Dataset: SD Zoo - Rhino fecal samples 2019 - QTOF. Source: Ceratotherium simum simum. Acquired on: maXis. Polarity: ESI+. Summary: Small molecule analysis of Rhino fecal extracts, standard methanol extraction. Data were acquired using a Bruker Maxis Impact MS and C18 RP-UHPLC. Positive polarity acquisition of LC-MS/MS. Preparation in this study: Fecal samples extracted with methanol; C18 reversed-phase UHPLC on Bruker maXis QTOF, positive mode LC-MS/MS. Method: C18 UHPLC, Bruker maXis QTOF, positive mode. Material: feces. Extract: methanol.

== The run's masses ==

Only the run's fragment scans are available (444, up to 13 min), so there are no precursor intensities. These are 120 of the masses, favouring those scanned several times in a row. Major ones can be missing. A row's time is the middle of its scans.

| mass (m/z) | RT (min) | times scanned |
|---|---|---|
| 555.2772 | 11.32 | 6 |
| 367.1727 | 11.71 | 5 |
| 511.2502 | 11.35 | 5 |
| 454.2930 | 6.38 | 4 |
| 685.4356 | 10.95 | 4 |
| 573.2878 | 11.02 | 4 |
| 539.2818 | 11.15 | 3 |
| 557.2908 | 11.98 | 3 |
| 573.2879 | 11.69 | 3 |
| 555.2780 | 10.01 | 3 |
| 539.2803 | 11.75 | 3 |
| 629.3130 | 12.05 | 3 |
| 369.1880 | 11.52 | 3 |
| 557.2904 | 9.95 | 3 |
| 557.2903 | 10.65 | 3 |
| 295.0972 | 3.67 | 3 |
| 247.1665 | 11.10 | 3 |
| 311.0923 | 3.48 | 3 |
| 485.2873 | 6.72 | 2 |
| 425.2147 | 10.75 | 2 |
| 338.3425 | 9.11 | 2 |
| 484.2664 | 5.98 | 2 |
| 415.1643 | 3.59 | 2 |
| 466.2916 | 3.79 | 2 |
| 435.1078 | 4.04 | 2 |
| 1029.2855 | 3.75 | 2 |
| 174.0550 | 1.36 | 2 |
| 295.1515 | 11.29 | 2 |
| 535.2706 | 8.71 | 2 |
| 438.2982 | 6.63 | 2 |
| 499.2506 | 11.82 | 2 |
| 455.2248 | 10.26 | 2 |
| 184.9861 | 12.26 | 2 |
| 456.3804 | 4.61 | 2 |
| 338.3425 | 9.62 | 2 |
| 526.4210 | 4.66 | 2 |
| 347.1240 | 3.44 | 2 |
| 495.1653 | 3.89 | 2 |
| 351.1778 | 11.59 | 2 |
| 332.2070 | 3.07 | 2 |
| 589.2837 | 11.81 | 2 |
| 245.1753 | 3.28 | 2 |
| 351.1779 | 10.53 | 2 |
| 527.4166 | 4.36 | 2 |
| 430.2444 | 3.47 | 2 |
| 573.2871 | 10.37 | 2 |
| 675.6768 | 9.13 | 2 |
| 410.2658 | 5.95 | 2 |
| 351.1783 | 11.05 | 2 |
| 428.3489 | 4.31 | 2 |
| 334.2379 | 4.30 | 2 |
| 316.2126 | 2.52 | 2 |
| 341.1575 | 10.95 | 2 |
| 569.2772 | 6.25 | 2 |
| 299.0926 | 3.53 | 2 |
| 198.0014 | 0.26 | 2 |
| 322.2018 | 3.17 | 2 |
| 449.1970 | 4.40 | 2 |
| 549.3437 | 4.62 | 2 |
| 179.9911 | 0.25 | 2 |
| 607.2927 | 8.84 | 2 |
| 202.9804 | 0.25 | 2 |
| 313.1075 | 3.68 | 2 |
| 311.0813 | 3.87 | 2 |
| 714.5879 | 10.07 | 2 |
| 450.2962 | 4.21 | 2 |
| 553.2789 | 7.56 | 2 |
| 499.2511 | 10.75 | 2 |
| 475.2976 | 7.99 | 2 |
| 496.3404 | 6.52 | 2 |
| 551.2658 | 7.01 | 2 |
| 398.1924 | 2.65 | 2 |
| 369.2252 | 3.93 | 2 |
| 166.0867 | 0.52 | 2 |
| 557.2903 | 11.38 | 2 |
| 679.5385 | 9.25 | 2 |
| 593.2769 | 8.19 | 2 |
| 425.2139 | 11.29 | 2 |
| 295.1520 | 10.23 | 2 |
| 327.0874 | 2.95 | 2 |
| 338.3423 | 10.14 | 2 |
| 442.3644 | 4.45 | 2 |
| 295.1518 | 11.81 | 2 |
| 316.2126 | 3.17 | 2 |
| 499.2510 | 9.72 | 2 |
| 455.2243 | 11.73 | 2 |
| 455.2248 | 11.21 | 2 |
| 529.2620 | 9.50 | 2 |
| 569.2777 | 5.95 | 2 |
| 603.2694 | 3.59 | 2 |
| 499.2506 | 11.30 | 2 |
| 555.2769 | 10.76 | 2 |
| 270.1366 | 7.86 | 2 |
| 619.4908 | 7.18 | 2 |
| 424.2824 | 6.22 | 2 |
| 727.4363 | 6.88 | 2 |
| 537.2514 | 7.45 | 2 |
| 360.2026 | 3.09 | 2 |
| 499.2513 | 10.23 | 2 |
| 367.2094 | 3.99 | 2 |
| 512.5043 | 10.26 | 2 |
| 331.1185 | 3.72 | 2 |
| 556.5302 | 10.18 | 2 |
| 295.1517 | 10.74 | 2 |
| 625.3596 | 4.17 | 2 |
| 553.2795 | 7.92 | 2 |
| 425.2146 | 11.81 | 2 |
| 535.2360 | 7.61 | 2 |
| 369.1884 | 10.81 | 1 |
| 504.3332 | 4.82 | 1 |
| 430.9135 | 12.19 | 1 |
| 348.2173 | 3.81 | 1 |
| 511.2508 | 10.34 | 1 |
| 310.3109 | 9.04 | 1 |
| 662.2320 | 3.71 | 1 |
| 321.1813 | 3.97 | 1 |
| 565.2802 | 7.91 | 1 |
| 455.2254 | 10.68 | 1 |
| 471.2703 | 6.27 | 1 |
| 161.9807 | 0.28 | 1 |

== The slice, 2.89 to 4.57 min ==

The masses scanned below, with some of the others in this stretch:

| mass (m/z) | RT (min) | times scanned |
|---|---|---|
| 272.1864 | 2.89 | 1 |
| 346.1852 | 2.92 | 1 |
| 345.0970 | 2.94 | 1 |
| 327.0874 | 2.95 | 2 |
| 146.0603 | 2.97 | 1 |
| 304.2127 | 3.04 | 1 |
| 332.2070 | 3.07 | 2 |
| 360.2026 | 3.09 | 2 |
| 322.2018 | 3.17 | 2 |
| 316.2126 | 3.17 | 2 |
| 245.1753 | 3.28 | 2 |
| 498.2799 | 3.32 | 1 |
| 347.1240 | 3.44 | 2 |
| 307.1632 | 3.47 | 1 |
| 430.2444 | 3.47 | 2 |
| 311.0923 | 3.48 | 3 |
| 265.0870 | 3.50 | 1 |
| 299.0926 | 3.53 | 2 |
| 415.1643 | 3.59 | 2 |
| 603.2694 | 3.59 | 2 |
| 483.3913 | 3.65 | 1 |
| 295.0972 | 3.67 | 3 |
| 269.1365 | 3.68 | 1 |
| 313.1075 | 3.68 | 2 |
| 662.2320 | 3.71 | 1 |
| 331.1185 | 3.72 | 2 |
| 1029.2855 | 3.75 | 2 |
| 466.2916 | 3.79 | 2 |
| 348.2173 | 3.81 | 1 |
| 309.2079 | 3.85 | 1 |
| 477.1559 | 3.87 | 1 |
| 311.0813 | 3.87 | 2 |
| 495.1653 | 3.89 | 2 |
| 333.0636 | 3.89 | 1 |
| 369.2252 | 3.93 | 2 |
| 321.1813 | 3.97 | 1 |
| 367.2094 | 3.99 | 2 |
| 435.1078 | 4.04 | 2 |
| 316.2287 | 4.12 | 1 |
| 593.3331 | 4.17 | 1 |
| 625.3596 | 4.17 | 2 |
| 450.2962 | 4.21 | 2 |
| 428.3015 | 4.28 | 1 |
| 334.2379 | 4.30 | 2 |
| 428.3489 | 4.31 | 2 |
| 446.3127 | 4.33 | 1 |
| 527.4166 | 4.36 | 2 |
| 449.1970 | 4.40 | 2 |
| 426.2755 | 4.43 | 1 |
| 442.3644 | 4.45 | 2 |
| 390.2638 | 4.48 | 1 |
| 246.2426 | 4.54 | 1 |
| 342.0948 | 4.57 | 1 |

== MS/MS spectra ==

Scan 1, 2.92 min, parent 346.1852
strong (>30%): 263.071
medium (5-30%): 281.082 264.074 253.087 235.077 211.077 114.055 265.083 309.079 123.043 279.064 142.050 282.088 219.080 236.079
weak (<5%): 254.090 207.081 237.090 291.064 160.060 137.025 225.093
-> Reads as metal adduct ion. Estimated probability 0.53.

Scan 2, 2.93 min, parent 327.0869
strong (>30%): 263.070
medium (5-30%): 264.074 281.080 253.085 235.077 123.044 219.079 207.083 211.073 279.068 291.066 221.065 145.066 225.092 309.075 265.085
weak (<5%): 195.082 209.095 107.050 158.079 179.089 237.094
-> Ion C18H15O6+, likely [M+H]+ of C18H14O6; structure open. Estimated probability 0.85.
Assigned peaks:
- 145.066 C10H9O+
- 195.082 C14H11O+
- 207.083 C15H11O+
- 225.092 C15H13O2+
- 235.077 C16H11O2+ loss of C2H4O4
- 263.070 C17H11O3+ loss of CH2O2 + H2O
- 265.085 C17H13O3+ loss of CH2O3
- 279.068 C17H11O4+ loss of CH4O2
- 291.066 C18H11O4+ loss of 2 H2O
- 309.075 C18H13O5+ loss of H2O

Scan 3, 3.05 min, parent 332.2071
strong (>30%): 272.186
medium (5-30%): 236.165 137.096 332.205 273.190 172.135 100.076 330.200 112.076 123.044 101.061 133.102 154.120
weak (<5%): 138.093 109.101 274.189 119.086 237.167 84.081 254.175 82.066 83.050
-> Ion C16H30NO6+, likely [M+H]+ of C16H29NO6; structure open. Estimated probability 0.75.
Assigned peaks:
- 100.076 C5H10NO+
- 101.061 C5H9O2+
- 109.101 C8H13+
- 112.076 C6H10NO+
- 119.086 C9H11+
- 133.102 C10H13+
- 137.096 C9H13O+
- 138.093 C8H12NO+
- 172.135 C9H18NO2+
- 236.165 C14H22NO2+
- 272.186 C14H26NO4+ loss of C2H4O2

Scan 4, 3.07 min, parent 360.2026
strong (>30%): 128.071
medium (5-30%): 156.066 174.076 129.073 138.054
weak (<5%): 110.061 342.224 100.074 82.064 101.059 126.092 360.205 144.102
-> Ion C17H30NO7+, likely [M+H]+ of C17H29NO7; structure open. Estimated probability 0.88. Likely class: Carboxylic acids and derivatives.
Assigned peaks:
- 110.061 C6H8NO+
- 128.071 C6H10NO2+
- 138.054 C7H8NO2+
- 156.066 C7H10NO3+
- 174.076 C7H12NO4+
- 360.205 C17H30NO7+ (precursor)

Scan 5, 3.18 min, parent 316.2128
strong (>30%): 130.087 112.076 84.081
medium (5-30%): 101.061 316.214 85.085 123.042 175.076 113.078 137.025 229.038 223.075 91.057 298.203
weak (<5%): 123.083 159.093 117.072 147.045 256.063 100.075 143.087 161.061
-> Best ion formula, uncertain: C16H30NO5+. Estimated probability 0.82.
Assigned peaks:
- 84.081 C5H10N+
- 100.075 C5H10NO+
- 101.061 C5H9O2+
- 112.076 C6H10NO+
- 130.087 C6H12NO2+
- 143.087 C11H11+
- 147.045 C9H7O2+
- 161.061 C10H9O2+
- 298.203 C16H28NO4+ loss of H2O
- 316.214 C16H30NO5+ (precursor)

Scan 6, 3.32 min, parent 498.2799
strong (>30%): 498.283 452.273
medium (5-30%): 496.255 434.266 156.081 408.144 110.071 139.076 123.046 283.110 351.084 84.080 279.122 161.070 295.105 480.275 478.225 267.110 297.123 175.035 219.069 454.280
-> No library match. No formula scored well. Precursor loses CH2O2 + H2O to 434.266. By mass alone: 84.080 C5H10N+.

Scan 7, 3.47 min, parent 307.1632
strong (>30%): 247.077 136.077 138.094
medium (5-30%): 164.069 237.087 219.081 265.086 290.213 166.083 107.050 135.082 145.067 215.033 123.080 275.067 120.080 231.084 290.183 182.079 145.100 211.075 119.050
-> Best ion formula, uncertain: C16H23N2O4+. A better scan would help confirm this. Much of the strong signal is not assigned to this ion.

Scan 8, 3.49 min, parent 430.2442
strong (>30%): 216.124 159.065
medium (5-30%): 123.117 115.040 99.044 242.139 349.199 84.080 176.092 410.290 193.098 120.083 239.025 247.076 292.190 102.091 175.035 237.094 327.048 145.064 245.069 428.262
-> [M+H]+ of C21H35NO8, probably COC(=O)CCC(=O)OCCN1C(C)(C)CC(OC(=O)CCC(=O)OC)CC1(C)C. Estimated probability 0.75.
Structure candidates for C21H35NO8 [M+H]+, most likely first:
- COC(=O)CCC(=O)OCCN1C(C)(C)CC(OC(=O)CCC(=O)OC)CC1(C)C, p=0.75
- not listed, p=0.25
Assigned peaks:
- 84.080 C5H10N+ tetrahydropyridinium (piperidine type)
- 99.044 C5H7O2+
- 102.091 C5H12NO+
- 115.040 C5H7O3+ from *C(=O)CCC(=O)OC
- 123.117 C9H15+
- 159.065 C7H11O4+ from *CCOC(=O)CCC(=O)OC
- 176.092 C7H14NO4+
- 216.124 C10H18NO4+
- 242.139 C12H20NO4+

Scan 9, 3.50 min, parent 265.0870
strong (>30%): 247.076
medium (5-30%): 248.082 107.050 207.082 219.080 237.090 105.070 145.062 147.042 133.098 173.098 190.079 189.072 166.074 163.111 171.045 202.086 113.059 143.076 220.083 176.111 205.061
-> Best ion formula, uncertain: C17H13O3+. Estimated probability 0.75.
Assigned peaks:
- 107.050 C7H7O+
- 171.045 C11H7O2+ loss of C6H6O
- 207.082 C15H11O+ loss of C2H2O2
- 219.080 C16H11O+ loss of CH2O2
- 247.076 C17H11O2+ loss of H2O

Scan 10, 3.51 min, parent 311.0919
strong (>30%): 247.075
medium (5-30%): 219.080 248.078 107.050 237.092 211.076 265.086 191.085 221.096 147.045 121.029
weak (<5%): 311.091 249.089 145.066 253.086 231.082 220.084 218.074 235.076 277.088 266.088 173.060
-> Ion C18H15O5+, likely [M+H]+ of C18H14O5; structure open. Estimated probability 0.88.
Assigned peaks:
- 107.050 C7H7O+
- 121.029 C7H5O2+
- 145.066 C10H9O+
- 147.045 C9H7O2+
- 191.085 C15H11+
- 211.076 C14H11O2+
- 219.080 C16H11O+ loss of C2H4O4
- 221.096 C16H13O+ loss of C2H2O4
- 231.082 C17H11O+ loss of CH4O4
- 237.092 C16H13O2+ loss of C2H2O3
- 247.075 C17H11O2+ loss of CH2O2 + H2O
- 253.086 C16H13O3+ loss of C2H2O2
- 265.086 C17H13O3+ loss of CH2O2
- 311.091 C18H15O5+ (precursor)

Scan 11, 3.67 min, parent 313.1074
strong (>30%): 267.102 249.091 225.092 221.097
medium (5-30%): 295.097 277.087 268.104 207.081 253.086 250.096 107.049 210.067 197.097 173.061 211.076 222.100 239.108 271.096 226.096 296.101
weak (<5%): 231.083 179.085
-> Ion C18H17O5+, likely [M+H]+ of C18H16O5; structure open. Estimated probability 0.90.
Assigned peaks:
- 107.049 C7H7O+
- 173.061 C11H9O2+
- 197.097 C14H13O+
- 207.081 C15H11O+
- 211.076 C14H11O2+
- 221.097 C16H13O+ loss of C2H4O4
- 225.092 C15H13O2+ loss of C3H4O3
- 231.083 C17H11O+
- 239.108 C16H15O2+ loss of C2H2O3
- 249.091 C17H13O2+ loss of CH2O2 + H2O
- 253.086 C16H13O3+ loss of C2H4O2
- 267.102 C17H15O3+ loss of CH2O2
- 271.096 C16H15O4+ loss of C2H2O
- 277.087 C18H13O3+ loss of 2 H2O
- 295.097 C18H15O4+ loss of H2O

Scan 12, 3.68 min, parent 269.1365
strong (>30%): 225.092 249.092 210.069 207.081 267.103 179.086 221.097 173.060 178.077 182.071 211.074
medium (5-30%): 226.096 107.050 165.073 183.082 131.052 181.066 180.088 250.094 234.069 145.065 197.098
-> Reads as calcium adduct ion (CaC12H25N2S+). Estimated probability 0.64.

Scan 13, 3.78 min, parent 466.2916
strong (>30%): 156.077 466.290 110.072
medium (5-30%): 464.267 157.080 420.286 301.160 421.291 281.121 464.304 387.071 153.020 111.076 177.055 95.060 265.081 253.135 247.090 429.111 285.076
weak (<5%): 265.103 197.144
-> Best ion formula, uncertain: C24H40N3O6+. Estimated probability 0.62.
Assigned peaks:
- 95.060 C5H7N2+
- 110.072 C5H8N3+
- 153.020 C7H5O4+
- 156.077 C6H10N3O2+
- 177.055 C10H9O3+
- 253.135 C16H17N2O+
- 265.081 C12H13N2O5+
- 420.286 C23H38N3O4+ loss of CH2O2
- 466.290 C24H40N3O6+ (precursor)

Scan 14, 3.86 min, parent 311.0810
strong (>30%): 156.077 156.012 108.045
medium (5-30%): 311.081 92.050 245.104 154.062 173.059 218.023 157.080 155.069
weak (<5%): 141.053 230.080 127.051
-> [M+H]+ of C12H14N4O4S, probably Sulfadimethoxine, COc1cc(NS(=O)(=O)c2ccc(N)cc2)nc(OC)n1. Estimated probability 0.79. Likely class: Benzene and substituted derivatives.
Structure candidates for C12H14N4O4S [M+H]+, most likely first:
- Sulfadimethoxine, COc1cc(NS(=O)(=O)c2ccc(N)cc2)nc(OC)n1, p=0.79
- sulphamoprine, COc1cc(OC)nc(NS(=O)(=O)c2ccc(N)cc2)n1, p=0.09
- Sulfadoxine, COc1ncnc(NS(=O)(=O)c2ccc(N)cc2)c1OC, p=0.05
- not listed, p=0.07
Assigned peaks:
- 92.050 C6H6N+ from *c1ccc(N)cc1
- 108.045 C6H6NO+
- 154.062 C6H8N3O2+ from *Nc1cc(OC)nc(OC)n1
- 156.012 C6H6NO2S+ from *S(=O)(=O)c1ccc(N)cc1
- 156.077 C6H10N3O2+ from *Nc1cc(OC)nc(OC)n1
- 218.023 C6H8N3O4S+ from *S(=O)(=O)Nc1cc(OC)nc(OC)n1
- 245.104 C12H13N4O2+ loss of H2O2S
- 311.081 C12H15N4O4S+ (precursor)

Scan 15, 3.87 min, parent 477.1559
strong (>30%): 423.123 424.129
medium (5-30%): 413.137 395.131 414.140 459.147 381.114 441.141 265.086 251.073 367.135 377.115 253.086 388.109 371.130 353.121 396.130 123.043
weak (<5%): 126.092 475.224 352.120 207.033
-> Ion C27H25O8+, likely [M+H]+ of C27H24O8; structure open. Estimated probability 0.86.
Assigned peaks:
- 251.073 C16H11O3+
- 253.086 C16H13O3+
- 265.086 C17H13O3+
- 353.121 C24H17O3+
- 367.135 C25H19O3+
- 371.130 C24H19O4+
- 381.114 C25H17O4+
- 395.131 C26H19O4+
- 423.123 C27H19O5+ loss of 3 H2O
- 459.147 C27H23O7+ loss of H2O

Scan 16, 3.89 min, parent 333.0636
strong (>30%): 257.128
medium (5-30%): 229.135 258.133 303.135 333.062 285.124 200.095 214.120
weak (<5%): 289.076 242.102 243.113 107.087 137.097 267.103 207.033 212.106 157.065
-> Elutes with scan 14, and together they fit one molecule, C12H14N4O4S, as [M+H]+ there and [M+Na]+ here. The ion is then C12H14N4NaO4S+.

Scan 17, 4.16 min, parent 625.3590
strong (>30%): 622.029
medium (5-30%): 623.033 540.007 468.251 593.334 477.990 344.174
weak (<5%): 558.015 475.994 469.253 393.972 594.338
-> Composition C34H49N4O7+; not identified further. A better scan would help confirm this. Much of the strong signal is not assigned to this ion.

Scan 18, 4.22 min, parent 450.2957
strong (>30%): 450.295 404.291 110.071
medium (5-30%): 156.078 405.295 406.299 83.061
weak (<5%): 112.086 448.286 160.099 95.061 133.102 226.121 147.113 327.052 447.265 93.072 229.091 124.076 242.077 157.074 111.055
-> Ion C24H40N3O5+, likely [M+H]+ of C24H39N3O5; structure open. Estimated probability 0.76. Likely class: Carboxylic acids and derivatives.
Assigned peaks:
- 83.061 C4H7N2+
- 95.061 C5H7N2+
- 110.071 C5H8N3+
- 111.055 C5H7N2O+
- 112.086 C5H10N3+
- 124.076 C7H10NO+
- 133.102 C10H13+
- 147.113 C6H15N2O2+
- 156.078 C6H10N3O2+
- 160.099 C7H14NO3+
- 242.077 C9H12N3O5+
- 404.291 C23H38N3O3+ loss of CH2O2
- 450.295 C24H40N3O5+ (precursor)

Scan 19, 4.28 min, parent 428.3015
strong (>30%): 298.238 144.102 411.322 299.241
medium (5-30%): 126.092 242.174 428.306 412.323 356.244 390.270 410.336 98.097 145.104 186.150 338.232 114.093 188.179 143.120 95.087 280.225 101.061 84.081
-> Best ion formula, uncertain: C23H42NO6+. Estimated probability 0.50.
Assigned peaks:
- 84.081 C5H10N+
- 95.087 C7H11+
- 98.097 C6H12N+
- 101.061 C5H9O2+
- 126.092 C7H12NO+
- 144.102 C7H14NO2+
- 186.150 C10H20NO2+
- 298.238 C17H32NO3+
- 338.232 C19H32NO4+ loss of C4H10O2
- 356.244 C19H34NO5+ loss of C4H8O
- 428.306 C23H42NO6+ (precursor)

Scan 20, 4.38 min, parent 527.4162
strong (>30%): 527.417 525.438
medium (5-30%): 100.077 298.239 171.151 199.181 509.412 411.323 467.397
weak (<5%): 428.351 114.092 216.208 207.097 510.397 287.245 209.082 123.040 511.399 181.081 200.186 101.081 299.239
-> Best ion formula, uncertain: C28H55N4O5+. Estimated probability 0.51.
Assigned peaks:
- 100.077 C5H10NO+
- 114.092 C6H12NO+
- 171.151 C9H19N2O+
- 199.181 C11H23N2O+
- 207.097 C7H15N2O5+
- 216.208 C11H26N3O+
- 287.245 C14H31N4O2+
- 298.239 C17H32NO3+
- 411.323 C23H43N2O4+
- 428.351 C23H46N3O4+ loss of C5H9NO
- 467.397 C26H51N4O3+ loss of C2H4O2
- 509.412 C28H53N4O4+ loss of H2O
- 527.417 C28H55N4O5+ (precursor)

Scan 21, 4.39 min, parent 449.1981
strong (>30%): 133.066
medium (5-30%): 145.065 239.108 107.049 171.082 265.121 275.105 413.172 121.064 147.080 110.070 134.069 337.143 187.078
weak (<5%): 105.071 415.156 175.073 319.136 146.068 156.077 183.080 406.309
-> Ion C27H29O6+, likely [M+H]+ of C27H28O6; structure open. Estimated probability 0.86.
Assigned peaks:
- 105.071 C8H9+
- 107.049 C7H7O+
- 121.064 C8H9O+
- 133.066 C9H9O+
- 145.065 C10H9O+
- 147.080 C10H11O+
- 171.082 C12H11O+
- 187.078 C12H11O2+
- 239.108 C16H15O2+
- 319.136 C21H19O3+
- 337.143 C21H21O4+
- 415.156 C26H23O5+

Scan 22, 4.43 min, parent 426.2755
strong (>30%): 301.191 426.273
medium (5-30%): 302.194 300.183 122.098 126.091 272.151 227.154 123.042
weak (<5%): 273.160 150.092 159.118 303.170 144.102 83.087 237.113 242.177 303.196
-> Best ion formula, uncertain: C25H36N3O3+. Estimated probability 0.69.
Assigned peaks:
- 122.098 C8H12N+
- 227.154 C15H19N2+
- 273.160 C16H21N2O2+
- 301.191 C18H25N2O2+
- 426.273 C25H36N3O3+ (precursor)

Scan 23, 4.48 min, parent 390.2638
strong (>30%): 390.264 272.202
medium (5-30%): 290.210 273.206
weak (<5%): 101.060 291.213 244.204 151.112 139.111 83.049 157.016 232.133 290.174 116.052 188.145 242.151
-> Ion C23H36NO4+, likely [M+H]+ of C23H35NO4; structure open. Estimated probability 0.78.
Assigned peaks:
- 83.049 C5H7O+
- 101.060 C5H9O2+
- 139.111 C9H15O+
- 151.112 C10H15O+
- 188.145 C13H18N+
- 232.133 C14H18NO2+
- 272.202 C18H26NO+
- 390.264 C23H36NO4+ (precursor)

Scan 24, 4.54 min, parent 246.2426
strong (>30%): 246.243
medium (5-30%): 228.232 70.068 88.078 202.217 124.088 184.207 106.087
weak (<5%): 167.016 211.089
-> Composition C14H32NO2+; not identified further.

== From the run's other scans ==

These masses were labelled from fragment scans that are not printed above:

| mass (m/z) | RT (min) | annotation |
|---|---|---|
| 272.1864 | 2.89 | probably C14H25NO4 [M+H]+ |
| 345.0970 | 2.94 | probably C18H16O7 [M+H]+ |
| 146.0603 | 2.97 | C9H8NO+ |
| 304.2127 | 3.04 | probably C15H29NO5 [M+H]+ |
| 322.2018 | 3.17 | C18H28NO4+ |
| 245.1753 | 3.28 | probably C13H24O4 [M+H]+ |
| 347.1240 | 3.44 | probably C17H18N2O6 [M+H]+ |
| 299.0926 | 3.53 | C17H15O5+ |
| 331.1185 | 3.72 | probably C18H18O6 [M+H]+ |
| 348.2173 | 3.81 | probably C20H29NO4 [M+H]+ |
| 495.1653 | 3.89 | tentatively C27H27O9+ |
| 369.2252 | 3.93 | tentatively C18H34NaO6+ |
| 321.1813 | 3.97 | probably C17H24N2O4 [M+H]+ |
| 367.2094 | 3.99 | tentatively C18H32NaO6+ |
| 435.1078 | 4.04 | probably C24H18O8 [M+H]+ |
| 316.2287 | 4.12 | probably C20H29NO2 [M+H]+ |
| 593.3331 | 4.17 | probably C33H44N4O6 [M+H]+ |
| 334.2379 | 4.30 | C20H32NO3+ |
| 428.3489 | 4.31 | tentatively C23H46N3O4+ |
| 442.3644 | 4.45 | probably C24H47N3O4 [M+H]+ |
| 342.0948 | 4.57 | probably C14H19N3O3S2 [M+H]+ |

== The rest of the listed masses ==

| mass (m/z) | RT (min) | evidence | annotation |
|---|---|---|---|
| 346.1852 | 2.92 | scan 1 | probably a metal adduct ion |
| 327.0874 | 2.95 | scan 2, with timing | probably [M+H-H2O]+ of the molecule that gives 345.0970 (C18H16O7) |
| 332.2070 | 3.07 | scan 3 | probably C16H29NO6 [M+H]+ |
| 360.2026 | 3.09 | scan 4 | probably C17H29NO7 [M+H]+ |
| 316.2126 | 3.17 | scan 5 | tentatively C16H30NO5+ |
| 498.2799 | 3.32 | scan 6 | unlabelled |
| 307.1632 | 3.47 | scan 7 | tentatively C16H23N2O4+ (the spectrum may be mixed) |
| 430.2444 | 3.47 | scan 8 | likely COC(=O)CCC(=O)OCCN1C(C)(C)CC(OC(=O)CCC(=O)OC)CC1(C)C, C21H35NO8 [M+H]+, usually a lab contaminant |
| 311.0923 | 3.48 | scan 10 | probably C18H14O5 [M+H]+ |
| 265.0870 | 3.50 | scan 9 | tentatively C17H13O3+ |
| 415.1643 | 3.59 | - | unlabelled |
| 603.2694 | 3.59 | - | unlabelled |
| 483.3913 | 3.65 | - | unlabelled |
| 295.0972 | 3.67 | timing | probably [M+H-2H2O]+ of the molecule that gives 331.1185 (C18H18O6) |
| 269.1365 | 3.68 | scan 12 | probably a calcium adduct ion |
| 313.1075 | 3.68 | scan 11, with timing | probably [M+H-H2O]+ of the molecule that gives 331.1185 (C18H18O6) |
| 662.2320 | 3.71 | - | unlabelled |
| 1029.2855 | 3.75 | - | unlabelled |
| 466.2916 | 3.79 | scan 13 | tentatively C24H40N3O6+ |
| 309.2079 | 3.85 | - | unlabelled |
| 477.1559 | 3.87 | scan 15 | probably C27H24O8 [M+H]+ |
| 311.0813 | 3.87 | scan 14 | likely Sulfadimethoxine, C12H14N4O4S [M+H]+, often an added standard |
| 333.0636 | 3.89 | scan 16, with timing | probably [M+Na]+ of the molecule that gives 311.0813 (likely Sulfadimethoxine), often an added standard |
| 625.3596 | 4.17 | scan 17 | probably C34H49N4O7+ (the spectrum may be mixed) |
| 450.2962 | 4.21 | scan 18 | probably C24H39N3O5 [M+H]+ |
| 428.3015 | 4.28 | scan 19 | tentatively C23H42NO6+ |
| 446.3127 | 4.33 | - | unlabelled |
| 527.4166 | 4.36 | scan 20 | tentatively C28H55N4O5+ |
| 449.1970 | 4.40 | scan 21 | probably C27H28O6 [M+H]+ |
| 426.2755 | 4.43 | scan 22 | tentatively C25H36N3O3+ |
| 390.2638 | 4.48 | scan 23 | probably C23H35NO4 [M+H]+ |
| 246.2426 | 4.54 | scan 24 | probably C14H32NO2+ |

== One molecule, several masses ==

- At 2.94 min, 2 masses probably come from one molecule, C18H16O7: 345.0970 [M+H]+ and 327.0874 [M+H-H2O]+.
- At 3.72 min, 3 masses probably come from one molecule, C18H18O6: 331.1185 [M+H]+, 313.1075 [M+H-H2O]+ and 295.0972 [M+H-2H2O]+.
- At 3.87 min, 2 masses probably come from one molecule, likely Sulfadimethoxine (C12H14N4O4S), often an added standard: 311.0813 [M+H]+ and 333.0636 [M+Na]+.